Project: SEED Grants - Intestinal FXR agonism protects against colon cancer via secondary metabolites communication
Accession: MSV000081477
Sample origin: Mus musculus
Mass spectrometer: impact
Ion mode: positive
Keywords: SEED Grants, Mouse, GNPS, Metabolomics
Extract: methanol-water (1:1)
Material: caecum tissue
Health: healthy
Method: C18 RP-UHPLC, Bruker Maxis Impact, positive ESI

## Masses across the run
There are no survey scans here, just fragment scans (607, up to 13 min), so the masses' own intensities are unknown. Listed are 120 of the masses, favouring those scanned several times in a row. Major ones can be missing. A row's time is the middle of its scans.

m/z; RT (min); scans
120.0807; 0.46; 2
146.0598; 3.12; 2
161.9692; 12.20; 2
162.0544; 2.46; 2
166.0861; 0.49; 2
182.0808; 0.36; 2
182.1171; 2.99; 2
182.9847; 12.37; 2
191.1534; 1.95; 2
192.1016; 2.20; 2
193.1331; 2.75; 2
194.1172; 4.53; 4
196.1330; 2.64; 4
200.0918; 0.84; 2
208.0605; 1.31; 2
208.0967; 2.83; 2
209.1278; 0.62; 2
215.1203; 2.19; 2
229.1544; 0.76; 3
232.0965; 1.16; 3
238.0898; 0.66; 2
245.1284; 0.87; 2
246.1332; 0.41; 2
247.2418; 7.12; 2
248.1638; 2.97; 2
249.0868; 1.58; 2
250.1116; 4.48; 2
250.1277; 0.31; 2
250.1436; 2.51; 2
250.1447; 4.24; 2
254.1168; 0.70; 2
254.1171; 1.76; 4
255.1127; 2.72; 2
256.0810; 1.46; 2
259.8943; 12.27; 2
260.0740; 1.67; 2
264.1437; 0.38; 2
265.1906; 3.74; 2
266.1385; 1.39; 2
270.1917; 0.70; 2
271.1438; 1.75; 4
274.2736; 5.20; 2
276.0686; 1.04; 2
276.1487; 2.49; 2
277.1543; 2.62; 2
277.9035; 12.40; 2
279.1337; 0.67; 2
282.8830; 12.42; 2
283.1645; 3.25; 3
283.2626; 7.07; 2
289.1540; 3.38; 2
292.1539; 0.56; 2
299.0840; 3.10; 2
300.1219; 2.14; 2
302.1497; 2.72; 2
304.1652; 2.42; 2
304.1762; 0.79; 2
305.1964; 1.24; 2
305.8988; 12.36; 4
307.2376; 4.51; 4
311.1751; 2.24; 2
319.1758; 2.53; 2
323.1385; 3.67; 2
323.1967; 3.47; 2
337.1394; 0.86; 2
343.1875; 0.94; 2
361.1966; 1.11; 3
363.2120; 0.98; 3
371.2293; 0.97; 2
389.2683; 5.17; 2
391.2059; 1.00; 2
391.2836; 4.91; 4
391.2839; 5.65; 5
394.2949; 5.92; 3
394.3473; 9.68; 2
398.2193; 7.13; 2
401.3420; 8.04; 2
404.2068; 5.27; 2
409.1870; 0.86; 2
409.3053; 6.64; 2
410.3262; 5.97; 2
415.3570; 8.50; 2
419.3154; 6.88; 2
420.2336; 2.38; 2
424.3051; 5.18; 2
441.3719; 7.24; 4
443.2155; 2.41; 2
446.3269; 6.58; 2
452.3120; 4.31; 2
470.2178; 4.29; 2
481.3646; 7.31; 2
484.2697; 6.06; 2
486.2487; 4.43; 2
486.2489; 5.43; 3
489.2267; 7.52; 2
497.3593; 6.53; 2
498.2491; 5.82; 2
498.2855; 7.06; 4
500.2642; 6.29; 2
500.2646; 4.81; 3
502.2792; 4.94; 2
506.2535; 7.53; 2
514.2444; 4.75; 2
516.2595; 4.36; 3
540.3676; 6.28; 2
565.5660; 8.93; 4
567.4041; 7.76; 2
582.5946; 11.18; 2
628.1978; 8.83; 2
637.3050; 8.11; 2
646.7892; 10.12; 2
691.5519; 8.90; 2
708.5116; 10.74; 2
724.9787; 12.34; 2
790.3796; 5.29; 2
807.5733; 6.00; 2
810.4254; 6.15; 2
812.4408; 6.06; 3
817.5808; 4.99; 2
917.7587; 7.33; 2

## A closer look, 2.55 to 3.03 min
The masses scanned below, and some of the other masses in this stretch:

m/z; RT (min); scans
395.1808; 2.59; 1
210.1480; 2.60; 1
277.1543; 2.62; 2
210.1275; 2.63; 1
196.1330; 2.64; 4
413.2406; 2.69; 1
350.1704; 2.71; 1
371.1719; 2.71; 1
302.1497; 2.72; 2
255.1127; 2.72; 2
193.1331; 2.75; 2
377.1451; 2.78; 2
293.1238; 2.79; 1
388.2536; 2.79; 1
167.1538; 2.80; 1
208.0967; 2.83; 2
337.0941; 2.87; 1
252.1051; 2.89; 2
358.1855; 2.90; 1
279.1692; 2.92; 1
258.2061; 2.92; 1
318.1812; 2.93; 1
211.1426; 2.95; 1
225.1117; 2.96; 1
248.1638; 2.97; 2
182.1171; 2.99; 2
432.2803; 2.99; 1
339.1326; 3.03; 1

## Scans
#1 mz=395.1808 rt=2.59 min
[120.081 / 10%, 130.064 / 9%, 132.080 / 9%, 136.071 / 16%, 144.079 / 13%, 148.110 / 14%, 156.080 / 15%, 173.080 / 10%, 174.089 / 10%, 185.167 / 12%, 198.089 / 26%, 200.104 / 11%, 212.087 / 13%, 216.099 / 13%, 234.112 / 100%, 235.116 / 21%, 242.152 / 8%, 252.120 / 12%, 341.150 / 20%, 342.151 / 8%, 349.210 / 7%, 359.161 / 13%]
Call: Precursor loses 2 H2O to 359.161, 3 H2O to 341.150.

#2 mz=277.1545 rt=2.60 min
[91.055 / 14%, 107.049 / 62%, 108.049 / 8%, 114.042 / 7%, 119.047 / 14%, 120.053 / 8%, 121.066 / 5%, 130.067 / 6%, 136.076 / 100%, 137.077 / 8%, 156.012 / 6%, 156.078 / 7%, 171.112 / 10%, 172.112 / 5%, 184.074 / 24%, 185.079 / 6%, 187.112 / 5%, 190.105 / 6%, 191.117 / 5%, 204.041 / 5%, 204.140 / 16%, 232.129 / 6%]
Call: Tentatively Cyclo(Tyr-Leu), CC(C)CC1NC(=O)C(Cc2ccc(O)cc2)NC1=O or a related isomer (C15H20N2O3, [M+H]+). Confidence 0.55. Class: Carboxylic acids and derivatives.
Peak formulas, by exact mass:
  m/z 191.117 C11H15N2O+ (C4H6O2 lost)
  m/z 187.112 C13H15O+ (C2H6N2O2 lost)
  m/z 172.112 C12H14N+
  m/z 171.112 C8H15N2O2+
  m/z 136.076 C8H10NO+
  m/z 107.049 C7H7O+
  m/z 91.055 C7H7+

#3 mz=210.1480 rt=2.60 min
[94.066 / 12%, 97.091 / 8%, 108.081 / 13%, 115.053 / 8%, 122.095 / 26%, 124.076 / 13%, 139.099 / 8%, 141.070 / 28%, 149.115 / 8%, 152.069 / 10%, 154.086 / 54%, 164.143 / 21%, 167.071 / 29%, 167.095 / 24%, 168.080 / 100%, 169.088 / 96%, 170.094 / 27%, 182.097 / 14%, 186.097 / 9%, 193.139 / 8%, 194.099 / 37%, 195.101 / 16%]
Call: Precursor loses CH2O2 to 164.143, C4H8 to 154.086. Small ions: 164.143 C11H18N+, 154.086 C8H12NO2+, 124.076 C7H10NO+, 108.081 C7H10N+.

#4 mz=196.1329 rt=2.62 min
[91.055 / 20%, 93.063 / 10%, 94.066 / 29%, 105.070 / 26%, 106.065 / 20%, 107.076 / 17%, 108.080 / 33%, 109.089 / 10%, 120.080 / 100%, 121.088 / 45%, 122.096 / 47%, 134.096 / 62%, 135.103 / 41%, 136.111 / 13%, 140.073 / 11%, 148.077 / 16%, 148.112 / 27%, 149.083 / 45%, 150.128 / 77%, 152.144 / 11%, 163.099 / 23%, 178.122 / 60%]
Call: Ion formula C11H18NO2+; adduct and structure open. Confidence 1.00.
Peak formulas, by exact mass:
  m/z 178.122 C11H16NO+ (H2O lost)
  m/z 163.099 C10H13NO+•
  m/z 152.144 C10H18N+ (CO2 lost)
  m/z 150.128 C10H16N+ (CH2O2 lost)
  m/z 149.083 C9H11NO+•
  m/z 148.112 C10H14N+ (CH4O2 lost)
  m/z 135.103 C9H13N+•
  m/z 134.096 C9H12N+ (C2H6O2 lost)
  m/z 122.096 C8H12N+ (C3H6O2 lost)
  m/z 121.088 C8H11N+•
  m/z 120.080 C8H10N+ (C3H8O2 lost)
  m/z 108.080 C7H10N+ (C4H8O2 lost)
  m/z 106.065 C7H8N+ (C4H10O2 lost)
  m/z 105.070 C8H9+ (C3H9NO2 lost)
  m/z 91.055 C7H7+

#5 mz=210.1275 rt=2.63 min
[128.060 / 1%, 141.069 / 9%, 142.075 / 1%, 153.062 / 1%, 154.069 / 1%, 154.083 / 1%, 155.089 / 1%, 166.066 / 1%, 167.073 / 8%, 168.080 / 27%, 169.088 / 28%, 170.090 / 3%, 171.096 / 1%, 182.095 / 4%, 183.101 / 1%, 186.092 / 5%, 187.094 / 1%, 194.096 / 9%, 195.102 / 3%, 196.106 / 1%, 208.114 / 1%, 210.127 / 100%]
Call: Ion formula C15H16N+; adduct and structure open. Confidence 1.00.
Peak formulas, by exact mass:
  m/z 210.127 C15H16N+ (precursor)
  m/z 194.096 C14H12N+ (CH4 lost)
  m/z 169.088 C12H11N+•
  m/z 168.080 C12H10N+ (C3H6 lost)
  m/z 167.073 C12H9N+•
  m/z 141.069 C11H9+ (C4H7N lost)
Structure candidates for C15H15N [M+H]+, most likely first:
  Centanafadine, c1ccc2cc(C34CNCC3C4)ccc2c1 0.35
  not listed 0.65

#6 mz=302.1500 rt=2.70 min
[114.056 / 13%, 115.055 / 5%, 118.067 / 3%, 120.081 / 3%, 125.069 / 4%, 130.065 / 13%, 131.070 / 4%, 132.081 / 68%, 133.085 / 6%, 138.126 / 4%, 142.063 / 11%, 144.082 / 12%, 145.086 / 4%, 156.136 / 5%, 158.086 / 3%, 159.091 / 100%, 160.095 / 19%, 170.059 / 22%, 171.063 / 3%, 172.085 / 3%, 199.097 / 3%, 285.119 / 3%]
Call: Likely trp-pro, NC(Cc1c[nH]c2ccccc12)C(=O)N1CCCC1C(=O)O or a close isomer (C16H19N3O3, [M+H]+). Confidence 0.83.
Peak formulas, by exact mass:
  m/z 170.059 C11H8NO+
  m/z 159.091 C10H11N2+
  m/z 132.081 C9H10N+
  m/z 130.065 C9H8N+
  m/z 115.055 C9H7+

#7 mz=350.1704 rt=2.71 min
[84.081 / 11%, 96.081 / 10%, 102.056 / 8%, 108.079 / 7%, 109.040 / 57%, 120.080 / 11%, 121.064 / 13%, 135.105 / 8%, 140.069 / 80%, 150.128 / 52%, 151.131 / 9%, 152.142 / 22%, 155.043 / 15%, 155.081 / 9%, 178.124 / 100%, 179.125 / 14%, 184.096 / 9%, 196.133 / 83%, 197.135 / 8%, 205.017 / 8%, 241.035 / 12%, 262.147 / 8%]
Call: Tentative composition C17H24N3O5+. Confidence 0.56.
Peak formulas, by exact mass:
  m/z 196.133 C11H18NO2+
  m/z 155.081 C7H11N2O2+
  m/z 152.142 C10H18N+
  m/z 150.128 C10H16N+
  m/z 121.064 C8H9O+
  m/z 109.040 C5H5N2O+
  m/z 102.056 C4H8NO2+
  m/z 96.081 C6H10N+
  m/z 84.081 C5H10N+
Structure candidates for C17H23N3O5 [M+H]+, most likely first:
  CCCn1c(C)cc(C(=O)COC(=O)CN2C(=O)CN(C)C2=O)c1C 0.15
  not listed 0.85

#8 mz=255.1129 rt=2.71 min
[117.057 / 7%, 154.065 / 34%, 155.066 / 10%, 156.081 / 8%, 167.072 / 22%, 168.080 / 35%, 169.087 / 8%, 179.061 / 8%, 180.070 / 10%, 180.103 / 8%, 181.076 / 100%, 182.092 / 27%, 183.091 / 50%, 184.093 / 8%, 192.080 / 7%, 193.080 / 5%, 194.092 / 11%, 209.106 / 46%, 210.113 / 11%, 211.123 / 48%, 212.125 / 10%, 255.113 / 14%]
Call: Ion formula C15H15N2O2+; adduct and structure open. Confidence 0.99.
Peak formulas, by exact mass:
  m/z 255.113 C15H15N2O2+ (precursor)
  m/z 211.123 C14H15N2+ (CO2 lost)
  m/z 209.106 C14H13N2+ (CH2O2 lost)
  m/z 192.080 C14H10N+ (CH5NO2 lost)
  m/z 183.091 C12H11N2+ (C3H4O2 lost)
  m/z 181.076 C12H9N2+ (C3H6O2 lost)
  m/z 179.061 C12H7N2+ (C3H8O2 lost)
  m/z 168.080 C12H10N+ (C3H5NO2 lost)
  m/z 156.081 C11H10N+ (C4H5NO2 lost)
  m/z 154.065 C11H8N+

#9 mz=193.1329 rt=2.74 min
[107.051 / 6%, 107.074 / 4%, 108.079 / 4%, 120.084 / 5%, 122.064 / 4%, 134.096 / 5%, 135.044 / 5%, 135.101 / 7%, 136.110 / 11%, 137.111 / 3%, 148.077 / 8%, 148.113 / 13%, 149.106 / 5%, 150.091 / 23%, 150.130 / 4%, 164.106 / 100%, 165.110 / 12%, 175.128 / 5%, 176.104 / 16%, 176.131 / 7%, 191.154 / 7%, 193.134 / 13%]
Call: Tentative composition C11H17N2O+. This spectrum alone may not be enough to confirm it. Confidence 0.74.
Peak formulas, by exact mass:
  m/z 193.134 C11H17N2O+ (precursor)
  m/z 164.106 C10H14NO+ (CH3N lost)
  m/z 150.091 C9H12NO+ (C2H5N lost)
  m/z 134.096 C9H12N+ (C2H5NO lost)

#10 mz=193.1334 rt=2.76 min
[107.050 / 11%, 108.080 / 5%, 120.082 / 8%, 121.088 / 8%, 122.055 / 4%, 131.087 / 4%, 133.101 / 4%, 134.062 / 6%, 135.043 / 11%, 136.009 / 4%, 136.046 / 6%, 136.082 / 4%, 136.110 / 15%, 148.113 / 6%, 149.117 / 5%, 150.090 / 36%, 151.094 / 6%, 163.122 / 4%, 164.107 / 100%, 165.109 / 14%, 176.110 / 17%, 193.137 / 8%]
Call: Tentative composition C11H17N2O+. This ion alone may not settle the call. Confidence 0.79.
Peak formulas, by exact mass:
  m/z 164.107 C10H14NO+ (CH3N lost)
  m/z 163.122 C10H15N2+ (CH2O lost)
  m/z 150.090 C9H12NO+ (C2H5N lost)
  m/z 148.113 C10H14N+ (CH3NO lost)
  m/z 108.080 C7H10N+ (C4H7NO lost)
  m/z 107.050 C7H7O+ (C4H10N2 lost)

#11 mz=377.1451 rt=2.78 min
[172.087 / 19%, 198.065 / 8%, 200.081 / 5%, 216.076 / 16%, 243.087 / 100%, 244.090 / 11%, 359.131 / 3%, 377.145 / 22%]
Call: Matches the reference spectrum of Riboflavin. Formula C17H20N4O6, ion [M+H]+, structure Cc1cc2nc3c(=O)[nH]c(=O)nc-3n(CC(O)C(O)C(O)CO)c2cc1C.
Peak formulas, by exact mass:
  m/z 377.145 C17H21N4O6+ (precursor)
  m/z 200.081 C11H10N3O+
  m/z 198.065 C11H8N3O+
  m/z 172.087 C10H10N3+

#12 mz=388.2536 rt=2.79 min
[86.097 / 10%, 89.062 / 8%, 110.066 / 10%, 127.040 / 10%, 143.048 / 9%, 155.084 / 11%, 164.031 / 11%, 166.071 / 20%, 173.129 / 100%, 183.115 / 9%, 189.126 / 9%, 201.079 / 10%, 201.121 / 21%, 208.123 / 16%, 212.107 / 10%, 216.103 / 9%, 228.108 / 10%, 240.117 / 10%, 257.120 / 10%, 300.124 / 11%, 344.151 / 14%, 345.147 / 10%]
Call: Small ions: 86.097 C5H12N+.

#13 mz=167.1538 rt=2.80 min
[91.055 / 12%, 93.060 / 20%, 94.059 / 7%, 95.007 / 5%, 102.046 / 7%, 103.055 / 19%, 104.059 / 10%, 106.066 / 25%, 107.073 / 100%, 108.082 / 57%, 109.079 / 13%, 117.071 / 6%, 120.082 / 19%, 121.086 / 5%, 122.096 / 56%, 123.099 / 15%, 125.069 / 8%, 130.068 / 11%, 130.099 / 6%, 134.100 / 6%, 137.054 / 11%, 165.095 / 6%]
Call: Ion formula C10H19N2+; adduct and structure open.

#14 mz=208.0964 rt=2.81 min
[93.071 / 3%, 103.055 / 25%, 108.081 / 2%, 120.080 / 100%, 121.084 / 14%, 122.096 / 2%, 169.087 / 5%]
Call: [M+H]+, C11H13NO3, CC(=O)NC(Cc1ccccc1)C(=O)O, N-acetylphenylalanine [level 2].
Peak formulas, by exact mass:
  m/z 120.080 C8H10N+ phenylalanine immonium
  m/z 103.055 C8H7+

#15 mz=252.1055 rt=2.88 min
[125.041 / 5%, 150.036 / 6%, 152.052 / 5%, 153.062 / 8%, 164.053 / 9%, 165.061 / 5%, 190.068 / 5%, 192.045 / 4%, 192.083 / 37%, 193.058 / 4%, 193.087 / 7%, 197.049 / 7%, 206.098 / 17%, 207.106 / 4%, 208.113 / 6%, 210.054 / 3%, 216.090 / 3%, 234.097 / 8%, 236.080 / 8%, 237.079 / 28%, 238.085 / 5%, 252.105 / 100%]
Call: Unassigned.

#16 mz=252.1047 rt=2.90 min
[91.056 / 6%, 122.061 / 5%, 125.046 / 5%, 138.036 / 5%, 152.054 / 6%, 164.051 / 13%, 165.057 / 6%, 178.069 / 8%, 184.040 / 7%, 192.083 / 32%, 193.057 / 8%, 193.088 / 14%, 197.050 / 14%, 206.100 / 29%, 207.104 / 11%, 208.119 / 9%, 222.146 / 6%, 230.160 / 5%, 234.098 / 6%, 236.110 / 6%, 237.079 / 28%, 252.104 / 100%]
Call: Precursor loses CH2O2 to 206.100, C2H4O2 to 192.083.

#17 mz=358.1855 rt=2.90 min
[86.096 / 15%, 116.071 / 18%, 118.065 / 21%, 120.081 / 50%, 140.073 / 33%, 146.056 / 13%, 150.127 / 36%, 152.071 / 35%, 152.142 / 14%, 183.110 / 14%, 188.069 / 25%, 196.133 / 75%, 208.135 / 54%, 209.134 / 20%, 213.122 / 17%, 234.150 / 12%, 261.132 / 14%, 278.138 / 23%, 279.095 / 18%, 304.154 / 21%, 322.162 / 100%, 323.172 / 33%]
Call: Tentative composition C17H28NO7+.

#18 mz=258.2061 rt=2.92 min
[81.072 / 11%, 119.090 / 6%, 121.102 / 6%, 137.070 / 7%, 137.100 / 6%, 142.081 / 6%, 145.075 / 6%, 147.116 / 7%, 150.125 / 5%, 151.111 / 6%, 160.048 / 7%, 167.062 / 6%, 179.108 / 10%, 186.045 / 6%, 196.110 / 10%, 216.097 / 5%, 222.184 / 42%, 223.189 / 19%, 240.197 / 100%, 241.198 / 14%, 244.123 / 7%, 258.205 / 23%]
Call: Ion formula C14H28NO3+; adduct and structure open. Confidence 0.98.
Peak formulas, by exact mass:
  m/z 258.205 C14H28NO3+ (precursor)
  m/z 240.197 C14H26NO2+ (H2O lost)
  m/z 222.184 C14H24NO+ (2 H2O lost)

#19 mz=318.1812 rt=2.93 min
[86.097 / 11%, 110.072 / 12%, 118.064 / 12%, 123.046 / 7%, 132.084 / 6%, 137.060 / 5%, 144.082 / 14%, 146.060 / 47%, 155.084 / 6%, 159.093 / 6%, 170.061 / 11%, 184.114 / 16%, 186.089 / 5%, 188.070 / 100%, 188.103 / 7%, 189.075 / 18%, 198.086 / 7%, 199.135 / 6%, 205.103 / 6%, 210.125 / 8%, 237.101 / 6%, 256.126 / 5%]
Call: Ion C17H24N3O3+, likely [M+H]+ of C17H23N3O3; structure open. Confidence 0.74.
Peak formulas, by exact mass:
  m/z 198.086 C8H12N3O3+
  m/z 188.103 C7H14N3O3+
  m/z 188.070 C11H10NO2+
  m/z 155.084 C12H11+
  m/z 146.060 C9H8NO+
  m/z 137.060 C8H9O2+
  m/z 118.064 C8H8N+
  m/z 86.097 C5H12N+

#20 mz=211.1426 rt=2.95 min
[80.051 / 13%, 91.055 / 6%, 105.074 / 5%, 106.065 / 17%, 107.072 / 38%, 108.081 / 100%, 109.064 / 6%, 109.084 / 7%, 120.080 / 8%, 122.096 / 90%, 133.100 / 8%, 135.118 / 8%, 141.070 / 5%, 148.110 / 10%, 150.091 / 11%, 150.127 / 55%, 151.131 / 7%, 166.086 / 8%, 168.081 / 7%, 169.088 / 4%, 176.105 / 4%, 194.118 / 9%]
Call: Small ions: 150.127 C10H16N+, 150.091 C9H12NO+, 122.096 C8H12N+, 120.080 C8H10N+, 108.081 C7H10N+, 106.065 C7H8N+.

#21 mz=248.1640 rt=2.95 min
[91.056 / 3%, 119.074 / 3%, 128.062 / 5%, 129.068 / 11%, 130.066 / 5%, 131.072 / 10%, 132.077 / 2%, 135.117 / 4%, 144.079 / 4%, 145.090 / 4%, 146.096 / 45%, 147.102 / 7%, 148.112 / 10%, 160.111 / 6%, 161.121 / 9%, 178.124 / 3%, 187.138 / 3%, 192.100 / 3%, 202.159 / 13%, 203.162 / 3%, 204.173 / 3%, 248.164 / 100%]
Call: Ion C15H22NO2+, likely [M+H]+ of C15H21NO2; structure open. Confidence 0.85.
Peak formulas, by exact mass:
  m/z 248.164 C15H22NO2+ (precursor)
  m/z 202.159 C14H20N+ (CH2O2 lost)
  m/z 161.121 C11H15N+•
  m/z 160.111 C11H14N+ (C4H8O2 lost)
  m/z 148.112 C10H14N+
  m/z 146.096 C10H12N+
  m/z 135.117 C10H15+
  m/z 131.072 C9H9N+•
  m/z 130.066 C9H8N+
  m/z 128.062 C10H8+•

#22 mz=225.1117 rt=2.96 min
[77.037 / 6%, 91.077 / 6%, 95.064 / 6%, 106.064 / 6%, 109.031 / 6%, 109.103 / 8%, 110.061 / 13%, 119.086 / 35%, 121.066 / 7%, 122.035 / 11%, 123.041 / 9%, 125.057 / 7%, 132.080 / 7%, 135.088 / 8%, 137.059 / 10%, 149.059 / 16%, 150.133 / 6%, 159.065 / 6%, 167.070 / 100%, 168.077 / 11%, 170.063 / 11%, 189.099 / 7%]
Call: Ion formula C12H17O4+; adduct and structure open. Confidence 0.92.
Peak formulas, by exact mass:
  m/z 168.077 C9H12O3+•
  m/z 167.070 C9H11O3+ (C3H6O lost)
  m/z 159.065 C7H11O4+ (C5H6 lost)
  m/z 149.059 C9H9O2+ (C3H8O2 lost)
  m/z 137.059 C8H9O2+ (C4H8O2 lost)
  m/z 122.035 C7H6O2+•
  m/z 121.066 C8H9O+
  m/z 119.086 C9H11+

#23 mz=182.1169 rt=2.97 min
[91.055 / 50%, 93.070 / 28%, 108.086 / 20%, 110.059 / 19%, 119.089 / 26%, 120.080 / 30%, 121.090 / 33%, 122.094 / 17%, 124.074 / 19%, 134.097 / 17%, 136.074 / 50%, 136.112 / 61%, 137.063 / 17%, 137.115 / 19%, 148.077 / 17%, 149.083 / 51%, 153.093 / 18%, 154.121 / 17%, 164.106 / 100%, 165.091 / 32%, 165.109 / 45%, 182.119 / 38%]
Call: Ion formula C10H16NO2+; adduct and structure open.

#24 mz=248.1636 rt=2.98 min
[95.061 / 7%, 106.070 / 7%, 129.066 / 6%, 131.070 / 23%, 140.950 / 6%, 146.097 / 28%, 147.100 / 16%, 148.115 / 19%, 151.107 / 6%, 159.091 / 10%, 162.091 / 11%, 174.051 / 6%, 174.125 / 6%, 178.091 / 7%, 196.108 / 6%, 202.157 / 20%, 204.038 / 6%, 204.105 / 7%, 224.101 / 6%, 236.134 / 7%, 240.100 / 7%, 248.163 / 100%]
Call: Tentative composition C15H22NO2+.

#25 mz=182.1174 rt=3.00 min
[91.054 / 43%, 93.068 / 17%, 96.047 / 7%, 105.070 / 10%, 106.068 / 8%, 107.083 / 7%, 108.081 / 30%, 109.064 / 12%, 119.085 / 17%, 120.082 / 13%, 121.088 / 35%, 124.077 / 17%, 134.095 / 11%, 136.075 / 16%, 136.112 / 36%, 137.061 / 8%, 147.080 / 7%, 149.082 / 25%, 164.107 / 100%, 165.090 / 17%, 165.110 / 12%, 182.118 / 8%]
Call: Ion formula C10H16NO2+; adduct and structure open. Confidence 1.00.
Peak formulas, by exact mass:
  m/z 182.118 C10H16NO2+ (precursor)
  m/z 165.090 C10H13O2+ (NH3 lost)
  m/z 164.107 C10H14NO+ (H2O lost)
  m/z 147.080 C10H11O+ (H2O + NH3 lost)
  m/z 136.112 C9H14N+ (CH2O2 lost)
  m/z 136.075 C8H10NO+ (C2H6O lost)
  m/z 121.088 C8H11N+•
  m/z 119.085 C9H11+ (CH5NO2 lost)
  m/z 109.064 C7H9O+ (C3H7NO lost)
  m/z 108.081 C7H10N+ (C3H6O2 lost)
  m/z 105.070 C8H9+ (C2H7NO2 lost)
  m/z 91.054 C7H7+ (C3H9NO2 lost)

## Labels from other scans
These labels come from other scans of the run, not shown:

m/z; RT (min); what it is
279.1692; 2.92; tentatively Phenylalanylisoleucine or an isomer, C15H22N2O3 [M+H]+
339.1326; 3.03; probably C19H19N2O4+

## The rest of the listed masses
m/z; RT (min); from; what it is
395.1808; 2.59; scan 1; not assigned
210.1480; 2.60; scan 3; not assigned
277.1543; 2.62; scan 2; tentatively Cyclo(Tyr-Leu) or an isomer, C15H20N2O3 [M+H]+
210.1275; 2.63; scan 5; C15H16N+
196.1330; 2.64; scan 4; C11H18NO2+
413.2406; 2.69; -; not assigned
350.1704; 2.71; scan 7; tentatively C17H24N3O5+
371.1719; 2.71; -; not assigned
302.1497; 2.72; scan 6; likely trp-pro or an isomer, C16H19N3O3 [M+H]+
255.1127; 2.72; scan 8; C15H15N2O2+
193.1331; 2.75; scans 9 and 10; tentatively C11H17N2O+
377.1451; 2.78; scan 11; putatively Riboflavin, C17H20N4O6 [M+H]+
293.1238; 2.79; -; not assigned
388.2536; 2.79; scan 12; not assigned
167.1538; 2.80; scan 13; probably C10H19N2+
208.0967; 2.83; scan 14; putatively N-acetylphenylalanine, C11H13NO3 [M+H]+
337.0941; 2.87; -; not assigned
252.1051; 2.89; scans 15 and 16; not assigned
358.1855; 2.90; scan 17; tentatively C17H28NO7+
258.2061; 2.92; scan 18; C14H28NO3+
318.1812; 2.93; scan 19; probably C17H23N3O3 [M+H]+
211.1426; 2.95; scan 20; not assigned
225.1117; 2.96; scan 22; C12H17O4+
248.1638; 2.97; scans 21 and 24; probably C15H21NO2 [M+H]+
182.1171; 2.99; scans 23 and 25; probably C10H16NO2+
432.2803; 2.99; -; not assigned